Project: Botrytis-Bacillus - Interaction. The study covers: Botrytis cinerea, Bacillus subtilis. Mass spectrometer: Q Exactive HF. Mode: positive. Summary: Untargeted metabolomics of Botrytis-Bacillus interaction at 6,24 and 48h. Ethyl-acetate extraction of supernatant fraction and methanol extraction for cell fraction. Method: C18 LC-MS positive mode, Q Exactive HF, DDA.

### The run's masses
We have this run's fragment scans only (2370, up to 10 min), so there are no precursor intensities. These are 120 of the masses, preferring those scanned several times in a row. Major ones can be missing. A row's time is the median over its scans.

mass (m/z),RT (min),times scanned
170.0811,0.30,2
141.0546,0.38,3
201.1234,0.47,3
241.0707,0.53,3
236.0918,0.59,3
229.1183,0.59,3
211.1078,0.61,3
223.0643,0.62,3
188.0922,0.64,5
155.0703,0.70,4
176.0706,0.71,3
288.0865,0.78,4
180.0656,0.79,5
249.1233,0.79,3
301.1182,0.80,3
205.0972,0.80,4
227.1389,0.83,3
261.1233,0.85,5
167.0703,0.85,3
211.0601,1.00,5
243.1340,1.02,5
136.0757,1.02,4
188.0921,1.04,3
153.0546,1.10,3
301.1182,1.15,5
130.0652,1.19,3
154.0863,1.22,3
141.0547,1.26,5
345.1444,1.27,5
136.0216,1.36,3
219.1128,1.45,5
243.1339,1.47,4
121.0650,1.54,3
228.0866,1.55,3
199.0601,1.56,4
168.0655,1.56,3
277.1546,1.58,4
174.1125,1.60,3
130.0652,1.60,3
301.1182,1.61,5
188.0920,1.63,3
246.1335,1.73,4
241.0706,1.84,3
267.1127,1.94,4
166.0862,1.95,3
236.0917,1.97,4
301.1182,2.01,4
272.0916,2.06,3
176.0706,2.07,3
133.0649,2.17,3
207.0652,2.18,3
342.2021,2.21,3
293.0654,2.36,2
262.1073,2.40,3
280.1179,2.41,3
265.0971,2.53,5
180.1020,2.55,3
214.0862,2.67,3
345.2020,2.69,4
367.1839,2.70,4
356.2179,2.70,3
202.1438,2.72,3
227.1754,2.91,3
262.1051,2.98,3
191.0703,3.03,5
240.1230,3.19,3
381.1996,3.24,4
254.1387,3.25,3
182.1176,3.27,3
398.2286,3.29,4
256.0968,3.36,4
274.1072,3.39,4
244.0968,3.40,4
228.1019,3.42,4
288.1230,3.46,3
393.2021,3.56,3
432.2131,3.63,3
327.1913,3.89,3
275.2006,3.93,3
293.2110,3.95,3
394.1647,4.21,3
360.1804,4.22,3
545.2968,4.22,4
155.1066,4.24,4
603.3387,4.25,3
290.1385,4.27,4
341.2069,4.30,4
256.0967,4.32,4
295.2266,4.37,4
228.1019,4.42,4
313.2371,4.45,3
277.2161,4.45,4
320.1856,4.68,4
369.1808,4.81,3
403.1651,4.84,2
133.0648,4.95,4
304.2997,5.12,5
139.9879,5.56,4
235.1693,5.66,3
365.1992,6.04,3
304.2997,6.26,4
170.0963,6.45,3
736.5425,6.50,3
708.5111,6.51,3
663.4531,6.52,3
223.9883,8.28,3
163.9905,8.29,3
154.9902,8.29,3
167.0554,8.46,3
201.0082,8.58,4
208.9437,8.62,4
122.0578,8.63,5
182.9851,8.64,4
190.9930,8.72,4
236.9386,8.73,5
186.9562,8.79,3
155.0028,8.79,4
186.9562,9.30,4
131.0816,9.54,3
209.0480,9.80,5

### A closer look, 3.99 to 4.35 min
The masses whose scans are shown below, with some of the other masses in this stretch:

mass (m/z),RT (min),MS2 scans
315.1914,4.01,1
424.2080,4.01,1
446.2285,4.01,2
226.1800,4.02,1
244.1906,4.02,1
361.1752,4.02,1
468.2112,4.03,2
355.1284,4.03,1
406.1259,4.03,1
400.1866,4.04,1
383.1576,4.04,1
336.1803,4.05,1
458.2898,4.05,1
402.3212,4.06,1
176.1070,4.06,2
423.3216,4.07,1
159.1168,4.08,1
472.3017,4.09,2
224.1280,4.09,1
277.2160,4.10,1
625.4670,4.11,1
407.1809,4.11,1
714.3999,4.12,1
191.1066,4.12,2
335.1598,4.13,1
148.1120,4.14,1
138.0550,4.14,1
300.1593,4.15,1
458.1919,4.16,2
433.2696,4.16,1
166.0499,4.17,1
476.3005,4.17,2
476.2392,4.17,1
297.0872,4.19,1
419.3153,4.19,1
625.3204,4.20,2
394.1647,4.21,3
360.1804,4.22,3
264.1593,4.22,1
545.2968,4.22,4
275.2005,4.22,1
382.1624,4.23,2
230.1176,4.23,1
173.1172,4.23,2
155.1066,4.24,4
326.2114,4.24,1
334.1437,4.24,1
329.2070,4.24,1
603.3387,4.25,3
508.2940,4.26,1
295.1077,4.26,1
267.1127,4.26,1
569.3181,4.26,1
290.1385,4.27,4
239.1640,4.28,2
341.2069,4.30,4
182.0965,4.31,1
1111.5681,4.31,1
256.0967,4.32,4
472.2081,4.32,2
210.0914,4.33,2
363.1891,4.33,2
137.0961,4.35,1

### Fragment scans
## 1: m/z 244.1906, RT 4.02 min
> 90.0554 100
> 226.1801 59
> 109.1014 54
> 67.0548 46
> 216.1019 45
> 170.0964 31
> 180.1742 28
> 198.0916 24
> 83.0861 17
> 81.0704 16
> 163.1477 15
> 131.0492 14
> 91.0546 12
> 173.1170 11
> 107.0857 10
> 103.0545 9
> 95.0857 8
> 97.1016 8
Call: A weak lead: FA 10:0 amide of alanine, C13H25NO3, [M+H]+.
Assigned peaks:
  67.0548 = C5H7+
  81.0704 = C6H9+
  83.0861 = C6H11+
  90.0554 = C3H8NO2+
  91.0546 = C7H7+
  95.0857 = C7H11+
  97.1016 = C7H13+
  103.0545 = C8H7+
  107.0857 = C8H11+
  109.1014 = C8H13+
  163.1477 = C12H19+
  173.1170 = C9H17O3+ (C4H9N lost)
  180.1742 = C12H22N+ (CH2O2 + H2O lost)
  226.1801 = C13H24NO2+ (H2O lost)

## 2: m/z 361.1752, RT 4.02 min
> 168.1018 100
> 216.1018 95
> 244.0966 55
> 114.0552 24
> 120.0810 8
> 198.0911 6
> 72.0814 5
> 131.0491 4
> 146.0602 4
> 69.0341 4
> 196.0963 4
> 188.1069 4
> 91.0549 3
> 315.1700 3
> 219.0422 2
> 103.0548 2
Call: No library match. No confident formula. By mass alone: 120.0810 C8H10N+, 114.0552 C5H8NO2+.

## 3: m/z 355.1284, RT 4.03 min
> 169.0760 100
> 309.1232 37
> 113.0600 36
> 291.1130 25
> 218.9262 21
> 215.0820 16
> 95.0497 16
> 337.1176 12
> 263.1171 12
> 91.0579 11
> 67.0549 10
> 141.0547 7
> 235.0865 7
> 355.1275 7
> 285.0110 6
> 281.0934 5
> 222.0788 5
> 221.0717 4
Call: Ion formula probably C19H19N2O5+.
Assigned peaks:
  67.0549 = C5H7+
  95.0497 = C6H7O+
  113.0600 = C6H9O2+
  141.0547 = C7H9O3+
  169.0760 = C11H9N2+
  215.0820 = C12H11N2O2+
  235.0865 = C15H11N2O+
  281.0934 = C16H13N2O3+ (C3H6O2 lost)
  291.1130 = C18H15N2O2+ (CH2O2 + H2O lost)
  309.1232 = C18H17N2O3+ (CH2O2 lost)
  355.1275 = C19H19N2O5+ (precursor)

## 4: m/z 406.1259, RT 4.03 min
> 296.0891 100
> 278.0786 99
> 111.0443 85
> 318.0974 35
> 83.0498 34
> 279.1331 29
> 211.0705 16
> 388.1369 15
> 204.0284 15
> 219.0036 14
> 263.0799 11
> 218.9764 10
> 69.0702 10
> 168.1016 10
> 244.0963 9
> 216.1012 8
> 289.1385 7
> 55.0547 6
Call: Ion formula probably C21H21NNaO6+.
Assigned peaks:
  55.0547 = C4H7+
  69.0702 = C5H9+
  83.0498 = C5H7O+
  111.0443 = C6H7O2+
  168.1016 = C9H14NO2+
  263.0799 = C13H13NO5+•
  278.0786 = C15H13NNaO3+
  296.0891 = C15H15NNaO4+
  318.0974 = C16H16NO6+ (C5H5Na lost)

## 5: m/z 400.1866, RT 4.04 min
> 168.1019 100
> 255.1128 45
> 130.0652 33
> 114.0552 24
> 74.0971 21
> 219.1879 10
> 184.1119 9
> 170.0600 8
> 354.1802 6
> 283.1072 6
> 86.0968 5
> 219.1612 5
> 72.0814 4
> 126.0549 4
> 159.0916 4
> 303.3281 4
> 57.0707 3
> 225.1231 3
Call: Ion formula probably C21H26N3O5+.
Assigned peaks:
  72.0814 = C4H10N+
  74.0971 = C4H12N+
  86.0968 = C5H12N+
  114.0552 = C5H8NO2+
  130.0652 = C9H8N+
  168.1019 = C9H14NO2+
  170.0600 = C11H8NO+
  184.1119 = C13H14N+
  255.1128 = C15H15N2O2+

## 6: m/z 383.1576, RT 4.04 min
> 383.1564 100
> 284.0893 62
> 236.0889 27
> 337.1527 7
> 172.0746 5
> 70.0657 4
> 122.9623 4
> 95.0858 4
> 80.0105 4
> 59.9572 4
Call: Ion formula probably C19H24N2NaO5+.
Assigned peaks:
  70.0657 = C4H8N+
  80.0105 = C2H3NNaO+
  95.0858 = C7H11+
  172.0746 = C9H11NNaO+
  236.0889 = C10H15NNaO4+
  284.0893 = C14H15NNaO4+ (C5H9NO lost)
  337.1527 = C18H22N2NaO3+ (CH2O2 lost)
  383.1564 = C19H24N2NaO5+ (precursor)

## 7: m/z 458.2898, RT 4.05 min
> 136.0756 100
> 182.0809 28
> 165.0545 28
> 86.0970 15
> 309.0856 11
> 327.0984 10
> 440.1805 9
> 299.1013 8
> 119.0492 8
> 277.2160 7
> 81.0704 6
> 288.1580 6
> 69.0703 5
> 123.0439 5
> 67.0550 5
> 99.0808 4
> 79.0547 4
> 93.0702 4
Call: Likely formula C27H39NO5 ([M+H]+, ion C27H40NO5+). Likely class: Carboxylic acids and derivatives.
Assigned peaks:
  67.0550 = C5H7+
  69.0703 = C5H9+
  79.0547 = C6H7+
  81.0704 = C6H9+
  86.0970 = C5H12N+
  93.0702 = C7H9+
  99.0808 = C6H11O+
  119.0492 = C8H7O+
  123.0439 = C7H7O2+
  136.0756 = C8H10NO+
  165.0545 = C9H9O3+
  182.0809 = C9H12NO3+
  277.2160 = C18H29O2+

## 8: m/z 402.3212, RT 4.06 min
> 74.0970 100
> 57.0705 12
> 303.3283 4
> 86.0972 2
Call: Ion formula probably C22H44NO5+.
Assigned peaks:
  57.0705 = C4H9+
  74.0970 = C4H12N+

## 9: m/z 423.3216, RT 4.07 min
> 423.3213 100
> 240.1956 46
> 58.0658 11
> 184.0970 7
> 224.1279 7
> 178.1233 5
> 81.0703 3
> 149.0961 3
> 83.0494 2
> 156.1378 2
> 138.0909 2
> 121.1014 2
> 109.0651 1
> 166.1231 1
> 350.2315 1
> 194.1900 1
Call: Likely formula C24H42N2O4 ([M+H]+, ion C24H43N2O4+). Likely class: Carboxylic acids and derivatives.
Assigned peaks:
  58.0658 = C3H8N+
  81.0703 = C6H9+
  83.0494 = C5H7O+
  149.0961 = C10H13O+
  156.1378 = C9H18NO+
  178.1233 = C11H16NO+
  184.0970 = C9H14NO3+
  224.1279 = C12H18NO3+
  240.1956 = C14H26NO2+
  423.3213 = C24H43N2O4+ (precursor)
Candidates for C24H42N2O4 [M+H]+, with the chance of each:
  CC1(C)CC2(CC(C)(C)N1)OC1(CCCCCCCCCCC1)N(CC(=O)O)C2=O (in silico), p=15%
  not listed, p=85%

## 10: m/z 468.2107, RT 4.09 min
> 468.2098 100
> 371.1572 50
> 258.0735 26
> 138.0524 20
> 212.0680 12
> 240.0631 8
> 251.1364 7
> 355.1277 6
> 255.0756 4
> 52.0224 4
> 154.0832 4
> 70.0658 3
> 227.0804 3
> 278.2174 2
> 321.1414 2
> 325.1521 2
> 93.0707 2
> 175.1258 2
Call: Likely formula C23H31N3O6 ([M+Na]+, ion C23H31N3NaO6+). Another ion of the same compound would help confirm this.
Assigned peaks:
  70.0658 = C4H8N+
  93.0707 = C7H9+
  138.0524 = C5H9NNaO2+
  154.0832 = C3H12N3O4+
  227.0804 = C11H12N2NaO2+
  240.0631 = C12H11NNaO3+
  251.1364 = C11H20N2NaO3+
  325.1521 = C17H22N2NaO3+
  355.1277 = C17H20N2NaO5+
  468.2098 = C23H31N3NaO6+ (precursor)

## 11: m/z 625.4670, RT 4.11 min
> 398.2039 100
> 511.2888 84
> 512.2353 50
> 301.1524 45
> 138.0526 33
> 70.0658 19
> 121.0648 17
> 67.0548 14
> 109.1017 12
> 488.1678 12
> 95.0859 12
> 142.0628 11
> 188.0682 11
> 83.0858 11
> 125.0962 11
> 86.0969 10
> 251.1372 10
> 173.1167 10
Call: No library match. No confident formula. By mass alone: 125.0962 C8H13O+, 121.0648 C8H9O+, 109.1017 C8H13+, 95.0859 C7H11+, 86.0969 C5H12N+, 83.0858 C6H11+, 67.0548 C5H7+.

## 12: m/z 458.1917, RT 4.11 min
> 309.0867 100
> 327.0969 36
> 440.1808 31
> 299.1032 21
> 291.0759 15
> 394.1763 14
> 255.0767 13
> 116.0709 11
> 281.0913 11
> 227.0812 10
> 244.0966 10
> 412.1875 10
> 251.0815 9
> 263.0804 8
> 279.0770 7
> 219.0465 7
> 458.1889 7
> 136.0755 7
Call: Likely formula C23H27N3O7 ([M+H]+, ion C23H28N3O7+).

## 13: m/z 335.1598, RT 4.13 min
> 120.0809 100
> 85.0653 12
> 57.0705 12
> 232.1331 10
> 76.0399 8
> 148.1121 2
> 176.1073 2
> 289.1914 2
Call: Likely formula C17H22N2O5 ([M+H]+, ion C17H23N2O5+). Likely class: Carboxylic acids and derivatives.
Assigned peaks:
  57.0705 = C4H9+
  76.0399 = C2H6NO2+
  85.0653 = C5H9O+
  120.0809 = C8H10N+
  232.1331 = C14H18NO2+

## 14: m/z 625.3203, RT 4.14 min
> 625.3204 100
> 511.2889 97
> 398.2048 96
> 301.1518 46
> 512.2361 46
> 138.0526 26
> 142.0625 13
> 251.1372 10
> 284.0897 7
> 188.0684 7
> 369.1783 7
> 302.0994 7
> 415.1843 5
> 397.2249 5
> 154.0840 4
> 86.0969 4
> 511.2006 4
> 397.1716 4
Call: Likely formula C31H46N4O8 ([M+Na]+, ion C31H46N4NaO8+).
Assigned peaks:
  86.0969 = C5H12N+
  138.0526 = C5H9NNaO2+
  142.0625 = C8H9NNa+
  154.0840 = C6H13NNaO2+
  188.0684 = C9H11NNaO2+
  251.1372 = C11H20N2NaO3+
  284.0897 = C14H15NNaO4+
  301.1518 = C12H21N4O5+
  302.0994 = C11H16N3O7+
  398.2048 = C20H29N3NaO4+
  511.2889 = C26H40N4NaO5+
  625.3204 = C31H46N4NaO8+ (precursor)

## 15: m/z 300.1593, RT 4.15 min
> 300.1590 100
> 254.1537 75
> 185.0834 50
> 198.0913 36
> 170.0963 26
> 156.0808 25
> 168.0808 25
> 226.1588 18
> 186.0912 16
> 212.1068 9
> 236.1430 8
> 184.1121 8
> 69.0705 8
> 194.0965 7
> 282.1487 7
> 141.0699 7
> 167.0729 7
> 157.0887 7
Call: Likely formula C18H21NO3 ([M+H]+, ion C18H22NO3+).
Assigned peaks:
  69.0705 = C5H9+
  141.0699 = C11H9+
  156.0808 = C11H10N+
  168.0808 = C12H10N+
  170.0963 = C12H12N+
  184.1121 = C13H14N+
  185.0834 = C12H11NO+•
  186.0912 = C12H12NO+
  194.0965 = C14H12N+
  198.0913 = C13H12NO+
  212.1068 = C14H14NO+ (C4H8O2 lost)
  226.1588 = C16H20N+ (C2H2O3 lost)
  236.1430 = C17H18N+ (CH2O2 + H2O lost)
  254.1537 = C17H20NO+ (CH2O2 lost)
  282.1487 = C18H20NO2+ (H2O lost)
  300.1590 = C18H22NO3+ (precursor)

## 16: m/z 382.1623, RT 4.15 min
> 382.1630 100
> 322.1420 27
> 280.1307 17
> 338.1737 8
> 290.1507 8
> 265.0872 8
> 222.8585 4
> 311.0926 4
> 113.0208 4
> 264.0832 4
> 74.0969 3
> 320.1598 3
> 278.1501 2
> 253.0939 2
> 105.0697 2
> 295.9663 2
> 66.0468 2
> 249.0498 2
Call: Ion formula probably C20H25NNaO5+.
Assigned peaks:
  74.0969 = C4H12N+
  105.0697 = C8H9+
  113.0208 = C3H6NaO3+
  265.0872 = C17H13O3+
  280.1307 = C16H19NNaO2+
  322.1420 = C18H21NNaO3+ (C2H4O2 lost)
  338.1737 = C19H25NNaO3+ (CO2 lost)
  382.1630 = C20H25NNaO5+ (precursor)

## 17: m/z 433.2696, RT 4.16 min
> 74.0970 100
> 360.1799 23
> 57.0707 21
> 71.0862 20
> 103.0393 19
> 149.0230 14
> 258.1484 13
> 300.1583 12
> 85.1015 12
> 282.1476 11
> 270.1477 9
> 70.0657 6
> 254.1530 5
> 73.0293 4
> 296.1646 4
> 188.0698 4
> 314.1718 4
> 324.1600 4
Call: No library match. No confident formula. By mass alone: 103.0393 C4H7O3+, 85.1015 C6H13+, 74.0970 C4H12N+, 70.0657 C4H8N+.

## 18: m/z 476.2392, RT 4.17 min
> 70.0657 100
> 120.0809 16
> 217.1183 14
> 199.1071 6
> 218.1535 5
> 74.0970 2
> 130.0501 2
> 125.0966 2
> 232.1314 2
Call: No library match. No confident formula. By mass alone: 120.0809 C8H10N+, 70.0657 C4H8N+. Often a marker: 120.0809 (phenylalanine immonium), 70.0657 (proline immonium); isomers are possible.

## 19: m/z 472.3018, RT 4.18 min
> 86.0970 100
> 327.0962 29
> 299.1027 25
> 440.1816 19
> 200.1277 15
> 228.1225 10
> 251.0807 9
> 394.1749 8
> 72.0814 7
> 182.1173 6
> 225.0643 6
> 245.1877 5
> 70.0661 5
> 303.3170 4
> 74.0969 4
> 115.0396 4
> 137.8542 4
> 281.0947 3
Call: Likely formula C23H41N3O7 ([M+H]+, ion C23H42N3O7+). A better scan would help confirm this.
Assigned peaks:
  70.0661 = C4H8N+
  72.0814 = C4H10N+
  74.0969 = C4H12N+
  86.0970 = C5H12N+
  182.1173 = C10H16NO2+
  200.1277 = C10H18NO3+

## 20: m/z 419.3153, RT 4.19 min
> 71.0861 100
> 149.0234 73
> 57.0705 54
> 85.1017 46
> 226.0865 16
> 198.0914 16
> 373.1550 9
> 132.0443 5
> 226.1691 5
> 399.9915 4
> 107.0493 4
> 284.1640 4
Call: Likely formula C26H42O4 ([M+H]+, ion C26H43O4+).
Assigned peaks:
  57.0705 = C4H9+
  71.0861 = C5H11+
  85.1017 = C6H13+
  107.0493 = C7H7O+
  149.0234 = C8H5O3+

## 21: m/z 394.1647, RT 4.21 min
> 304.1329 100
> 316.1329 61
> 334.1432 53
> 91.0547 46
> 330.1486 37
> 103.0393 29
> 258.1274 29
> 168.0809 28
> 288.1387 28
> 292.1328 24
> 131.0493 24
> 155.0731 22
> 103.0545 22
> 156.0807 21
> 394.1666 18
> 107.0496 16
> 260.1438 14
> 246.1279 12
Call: Likely formula C23H23NO5 ([M+H]+, ion C23H24NO5+).
Assigned peaks:
  91.0547 = C7H7+
  103.0393 = C4H7O3+
  103.0545 = C8H7+
  107.0496 = C7H7O+
  131.0493 = C9H7O+
  155.0731 = C11H9N+•
  156.0807 = C11H10N+
  168.0809 = C12H10N+
  246.1279 = C18H16N+
  258.1274 = C19H16N+
  260.1438 = C19H18N+
  288.1387 = C20H18NO+
  304.1329 = C20H18NO2+ (C3H6O3 lost)
  394.1666 = C23H24NO5+ (precursor)

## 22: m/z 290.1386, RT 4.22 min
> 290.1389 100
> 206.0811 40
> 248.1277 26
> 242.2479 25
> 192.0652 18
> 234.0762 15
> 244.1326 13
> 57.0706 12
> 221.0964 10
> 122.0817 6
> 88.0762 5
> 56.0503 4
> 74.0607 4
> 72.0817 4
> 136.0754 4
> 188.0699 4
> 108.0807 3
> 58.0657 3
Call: Likely formula C16H19NO4 ([M+H]+, ion C16H20NO4+).
Assigned peaks:
  56.0503 = C3H6N+
  57.0706 = C4H9+
  58.0657 = C3H8N+
  72.0817 = C4H10N+
  74.0607 = C3H8NO+
  88.0762 = C4H10NO+
  108.0807 = C7H10N+
  122.0817 = C4H12NO3+
  136.0754 = C8H10NO+
  192.0652 = C10H10NO3+ (C6H10O lost)
  206.0811 = C11H12NO3+ (C5H8O lost)
  234.0762 = C12H12NO4+ (C4H8 lost)
  290.1389 = C16H20NO4+ (precursor)

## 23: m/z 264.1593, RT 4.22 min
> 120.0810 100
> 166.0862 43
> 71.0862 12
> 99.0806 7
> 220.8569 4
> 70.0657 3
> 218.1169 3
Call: Likely formula C15H21NO3 ([M+H]+, ion C15H22NO3+).
Assigned peaks:
  71.0862 = C5H11+
  99.0806 = C6H11O+
  120.0810 = C8H10N+
  166.0862 = C9H12NO2+ (C6H10O lost)
Candidates for C15H21NO3 [M+H]+, with the chance of each:
  Phe-C6:0, CCCCCC(=O)NC(Cc1ccccc1)C(=O)O, p=10%
  2-(4-methylpentanoylamino)-3-phenylpropanoic acid, CC(C)CCC(=O)NC(Cc1ccccc1)C(=O)O, p=7%
  not listed, p=83%

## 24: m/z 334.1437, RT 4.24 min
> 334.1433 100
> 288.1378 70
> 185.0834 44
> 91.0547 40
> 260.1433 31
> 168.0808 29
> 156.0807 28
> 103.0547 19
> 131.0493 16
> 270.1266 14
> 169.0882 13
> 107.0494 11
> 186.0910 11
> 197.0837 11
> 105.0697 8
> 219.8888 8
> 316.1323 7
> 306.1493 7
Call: Likely formula C21H19NO3 ([M+H]+, ion C21H20NO3+).
Assigned peaks:
  91.0547 = C7H7+
  103.0547 = C8H7+
  105.0697 = C8H9+
  107.0494 = C7H7O+
  131.0493 = C9H7O+
  156.0807 = C11H10N+
  168.0808 = C12H10N+
  169.0882 = C12H11N+•
  185.0834 = C12H11NO+•
  186.0910 = C12H12NO+
  197.0837 = C13H11NO+•
  260.1433 = C19H18N+ (C2H2O3 lost)
  270.1266 = C17H18O3+•
  306.1493 = C20H20NO2+ (CO lost)
  334.1433 = C21H20NO3+ (precursor)

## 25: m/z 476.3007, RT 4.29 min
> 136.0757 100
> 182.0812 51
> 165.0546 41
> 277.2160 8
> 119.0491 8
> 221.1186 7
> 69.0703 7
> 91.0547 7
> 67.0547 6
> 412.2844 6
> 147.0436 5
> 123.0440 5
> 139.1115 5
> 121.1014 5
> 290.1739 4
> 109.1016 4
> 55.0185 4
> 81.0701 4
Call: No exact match. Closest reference: 3-hydroxyhexadecanoyl tyrosine, CCCCCCCCCCCCCC(O)CC(=O)NC(Cc1ccc(O)cc1)C(=O)O ([M+H-H2O]+ 418.2952), shifted by +58.0055 (+C2H2O2). Ion formula C27H42NO6+. The link is tentative.
Assigned peaks:
  67.0547 = C5H7+
  69.0703 = C5H9+
  81.0701 = C6H9+
  91.0547 = C7H7+
  109.1016 = C8H13+
  119.0491 = C8H7O+
  121.1014 = C9H13+
  123.0440 = C7H7O2+
  136.0757 = C8H10NO+
  147.0436 = C9H7O2+
  165.0546 = C9H9O3+
  182.0812 = C9H12NO3+
  277.2160 = C18H29O2+

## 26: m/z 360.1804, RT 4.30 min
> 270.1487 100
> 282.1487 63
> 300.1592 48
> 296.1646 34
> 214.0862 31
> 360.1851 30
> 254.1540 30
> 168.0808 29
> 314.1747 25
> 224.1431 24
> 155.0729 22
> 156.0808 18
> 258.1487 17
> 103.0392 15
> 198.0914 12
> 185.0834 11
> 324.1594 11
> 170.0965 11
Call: Likely formula C20H25NO5 ([M+H]+, ion C20H26NO5+).
Assigned peaks:
  103.0392 = C4H7O3+
  155.0729 = C11H9N+•
  156.0808 = C11H10N+
  168.0808 = C12H10N+
  170.0965 = C12H12N+
  185.0834 = C12H11NO+•
  198.0914 = C13H12NO+
  214.0862 = C13H12NO2+
  224.1431 = C16H18N+
  254.1540 = C17H20NO+
  258.1487 = C16H20NO2+
  270.1487 = C17H20NO2+ (C3H6O3 lost)
  282.1487 = C18H20NO2+ (C2H6O3 lost)
  296.1646 = C19H22NO2+ (CH2O2 + H2O lost)
  300.1592 = C18H22NO3+ (C2H4O2 lost)
  324.1594 = C20H22NO3+ (2 H2O lost)
  360.1851 = C20H26NO5+ (precursor)

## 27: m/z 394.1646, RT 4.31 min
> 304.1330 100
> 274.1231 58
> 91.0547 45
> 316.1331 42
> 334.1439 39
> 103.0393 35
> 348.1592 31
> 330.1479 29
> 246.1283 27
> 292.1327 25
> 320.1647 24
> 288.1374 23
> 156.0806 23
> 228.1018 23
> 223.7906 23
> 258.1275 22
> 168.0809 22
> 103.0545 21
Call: The ion is C23H24NO5+.
Assigned peaks:
  91.0547 = C7H7+
  103.0393 = C4H7O3+
  103.0545 = C8H7+
  156.0806 = C11H10N+
  168.0809 = C12H10N+
  228.1018 = C14H14NO2+
  246.1283 = C18H16N+
  258.1275 = C19H16N+
  274.1231 = C19H16NO+
  304.1330 = C20H18NO2+ (C3H6O3 lost)
  316.1331 = C21H18NO2+ (C2H6O3 lost)
  320.1647 = C21H22NO2+ (C2H2O3 lost)
  330.1479 = C19H22O5+•
  334.1439 = C21H20NO3+ (C2H4O2 lost)
  348.1592 = C22H22NO3+ (CH2O2 lost)

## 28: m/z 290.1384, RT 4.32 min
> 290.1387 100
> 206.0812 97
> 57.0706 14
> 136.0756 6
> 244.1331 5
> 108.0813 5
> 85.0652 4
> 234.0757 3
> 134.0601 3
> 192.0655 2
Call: The ion is C16H20NO4+.
Assigned peaks:
  57.0706 = C4H9+
  85.0652 = C5H9O+
  108.0813 = C7H10N+
  136.0756 = C8H10NO+
  206.0812 = C11H12NO3+ (C5H8O lost)
  244.1331 = C15H18NO2+ (CH2O2 lost)
  290.1387 = C16H20NO4+ (precursor)

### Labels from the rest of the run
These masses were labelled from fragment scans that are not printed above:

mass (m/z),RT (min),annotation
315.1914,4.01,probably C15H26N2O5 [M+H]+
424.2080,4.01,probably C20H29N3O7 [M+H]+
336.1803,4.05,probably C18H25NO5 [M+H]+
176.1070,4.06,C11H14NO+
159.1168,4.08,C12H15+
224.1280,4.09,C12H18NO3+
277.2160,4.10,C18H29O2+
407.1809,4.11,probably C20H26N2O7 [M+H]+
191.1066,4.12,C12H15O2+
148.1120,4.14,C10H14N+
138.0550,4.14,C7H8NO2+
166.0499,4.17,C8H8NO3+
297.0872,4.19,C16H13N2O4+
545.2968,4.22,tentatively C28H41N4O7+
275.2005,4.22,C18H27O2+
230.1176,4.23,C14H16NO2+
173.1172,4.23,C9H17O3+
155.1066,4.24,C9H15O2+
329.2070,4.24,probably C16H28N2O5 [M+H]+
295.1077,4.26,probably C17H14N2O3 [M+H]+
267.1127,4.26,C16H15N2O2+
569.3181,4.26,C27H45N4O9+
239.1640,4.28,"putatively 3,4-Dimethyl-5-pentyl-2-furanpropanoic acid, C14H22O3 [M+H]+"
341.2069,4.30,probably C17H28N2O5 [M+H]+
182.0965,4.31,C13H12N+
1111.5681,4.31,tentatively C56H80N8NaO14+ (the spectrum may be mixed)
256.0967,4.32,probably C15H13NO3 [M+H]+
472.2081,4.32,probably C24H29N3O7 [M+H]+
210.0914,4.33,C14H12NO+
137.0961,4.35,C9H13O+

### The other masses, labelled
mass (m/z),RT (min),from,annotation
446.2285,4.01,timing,probably [M+H]+ of the molecule that gives 468.2112 (C23H31N3O6)
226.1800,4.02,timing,probably [M+H-H2O]+ of the molecule that gives 244.1906 (tentatively FA 10:0 amide of alanine)
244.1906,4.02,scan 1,"tentatively FA 10:0 amide of alanine, C13H25NO3 [M+H]+"
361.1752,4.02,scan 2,no label
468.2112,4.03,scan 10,probably C23H31N3O6 [M+Na]+
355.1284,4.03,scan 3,tentatively C19H19N2O5+
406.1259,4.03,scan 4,tentatively C21H21NNaO6+
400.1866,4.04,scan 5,tentatively C21H26N3O5+
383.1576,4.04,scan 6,tentatively C19H24N2NaO5+
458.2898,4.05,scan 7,probably C27H39NO5 [M+H]+
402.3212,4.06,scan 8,tentatively C22H44NO5+
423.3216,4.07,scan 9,probably C24H42N2O4 [M+H]+
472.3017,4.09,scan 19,probably C23H41N3O7 [M+H]+
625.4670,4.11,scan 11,no label
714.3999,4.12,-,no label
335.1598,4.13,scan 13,probably C17H22N2O5 [M+H]+
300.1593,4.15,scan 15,probably C18H21NO3 [M+H]+
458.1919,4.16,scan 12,probably C23H27N3O7 [M+H]+
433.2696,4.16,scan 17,no label
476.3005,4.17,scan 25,C27H42NO6+
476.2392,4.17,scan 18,no label
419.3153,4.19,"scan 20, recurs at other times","probably C26H42O4 [M+H]+ (perhaps background, or a peak's tail)"
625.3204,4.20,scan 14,probably C31H46N4O8 [M+Na]+
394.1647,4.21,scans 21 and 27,probably C23H23NO5 [M+H]+
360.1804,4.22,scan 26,probably C20H25NO5 [M+H]+
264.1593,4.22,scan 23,probably C15H21NO3 [M+H]+
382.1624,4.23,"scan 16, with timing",probably [M+Na]+ of the molecule that gives 360.1804 (C20H25NO5)
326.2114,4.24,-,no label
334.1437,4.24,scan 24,probably C21H19NO3 [M+H]+
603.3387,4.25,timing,probably [M+H]+ of the molecule that gives 625.3204 (C31H46N4O8)
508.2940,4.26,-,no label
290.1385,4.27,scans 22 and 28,probably C16H19NO4 [M+H]+
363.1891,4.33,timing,probably [M+Na]+ of the molecule that gives 341.2069 (C17H28N2O5)

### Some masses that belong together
- At 4.02 min, 2 masses probably come from one molecule, tentatively FA 10:0 amide of alanine (C13H25NO3): 244.1906 [M+H]+ and 226.1800 [M+H-H2O]+.
- At 4.03 min, 2 masses probably come from one molecule, C23H31N3O6: 468.2112 [M+Na]+ and 446.2285 [M+H]+.
- At 4.20 min, 2 masses probably come from one molecule, C31H46N4O8: 625.3204 [M+Na]+ and 603.3387 [M+H]+.
- At 4.22 min, 2 masses probably come from one molecule, C20H25NO5: 360.1804 [M+H]+ and 382.1624 [M+Na]+.
- At 4.30 min, 2 masses probably come from one molecule, C17H28N2O5: 341.2069 [M+H]+ and 363.1891 [M+Na]+.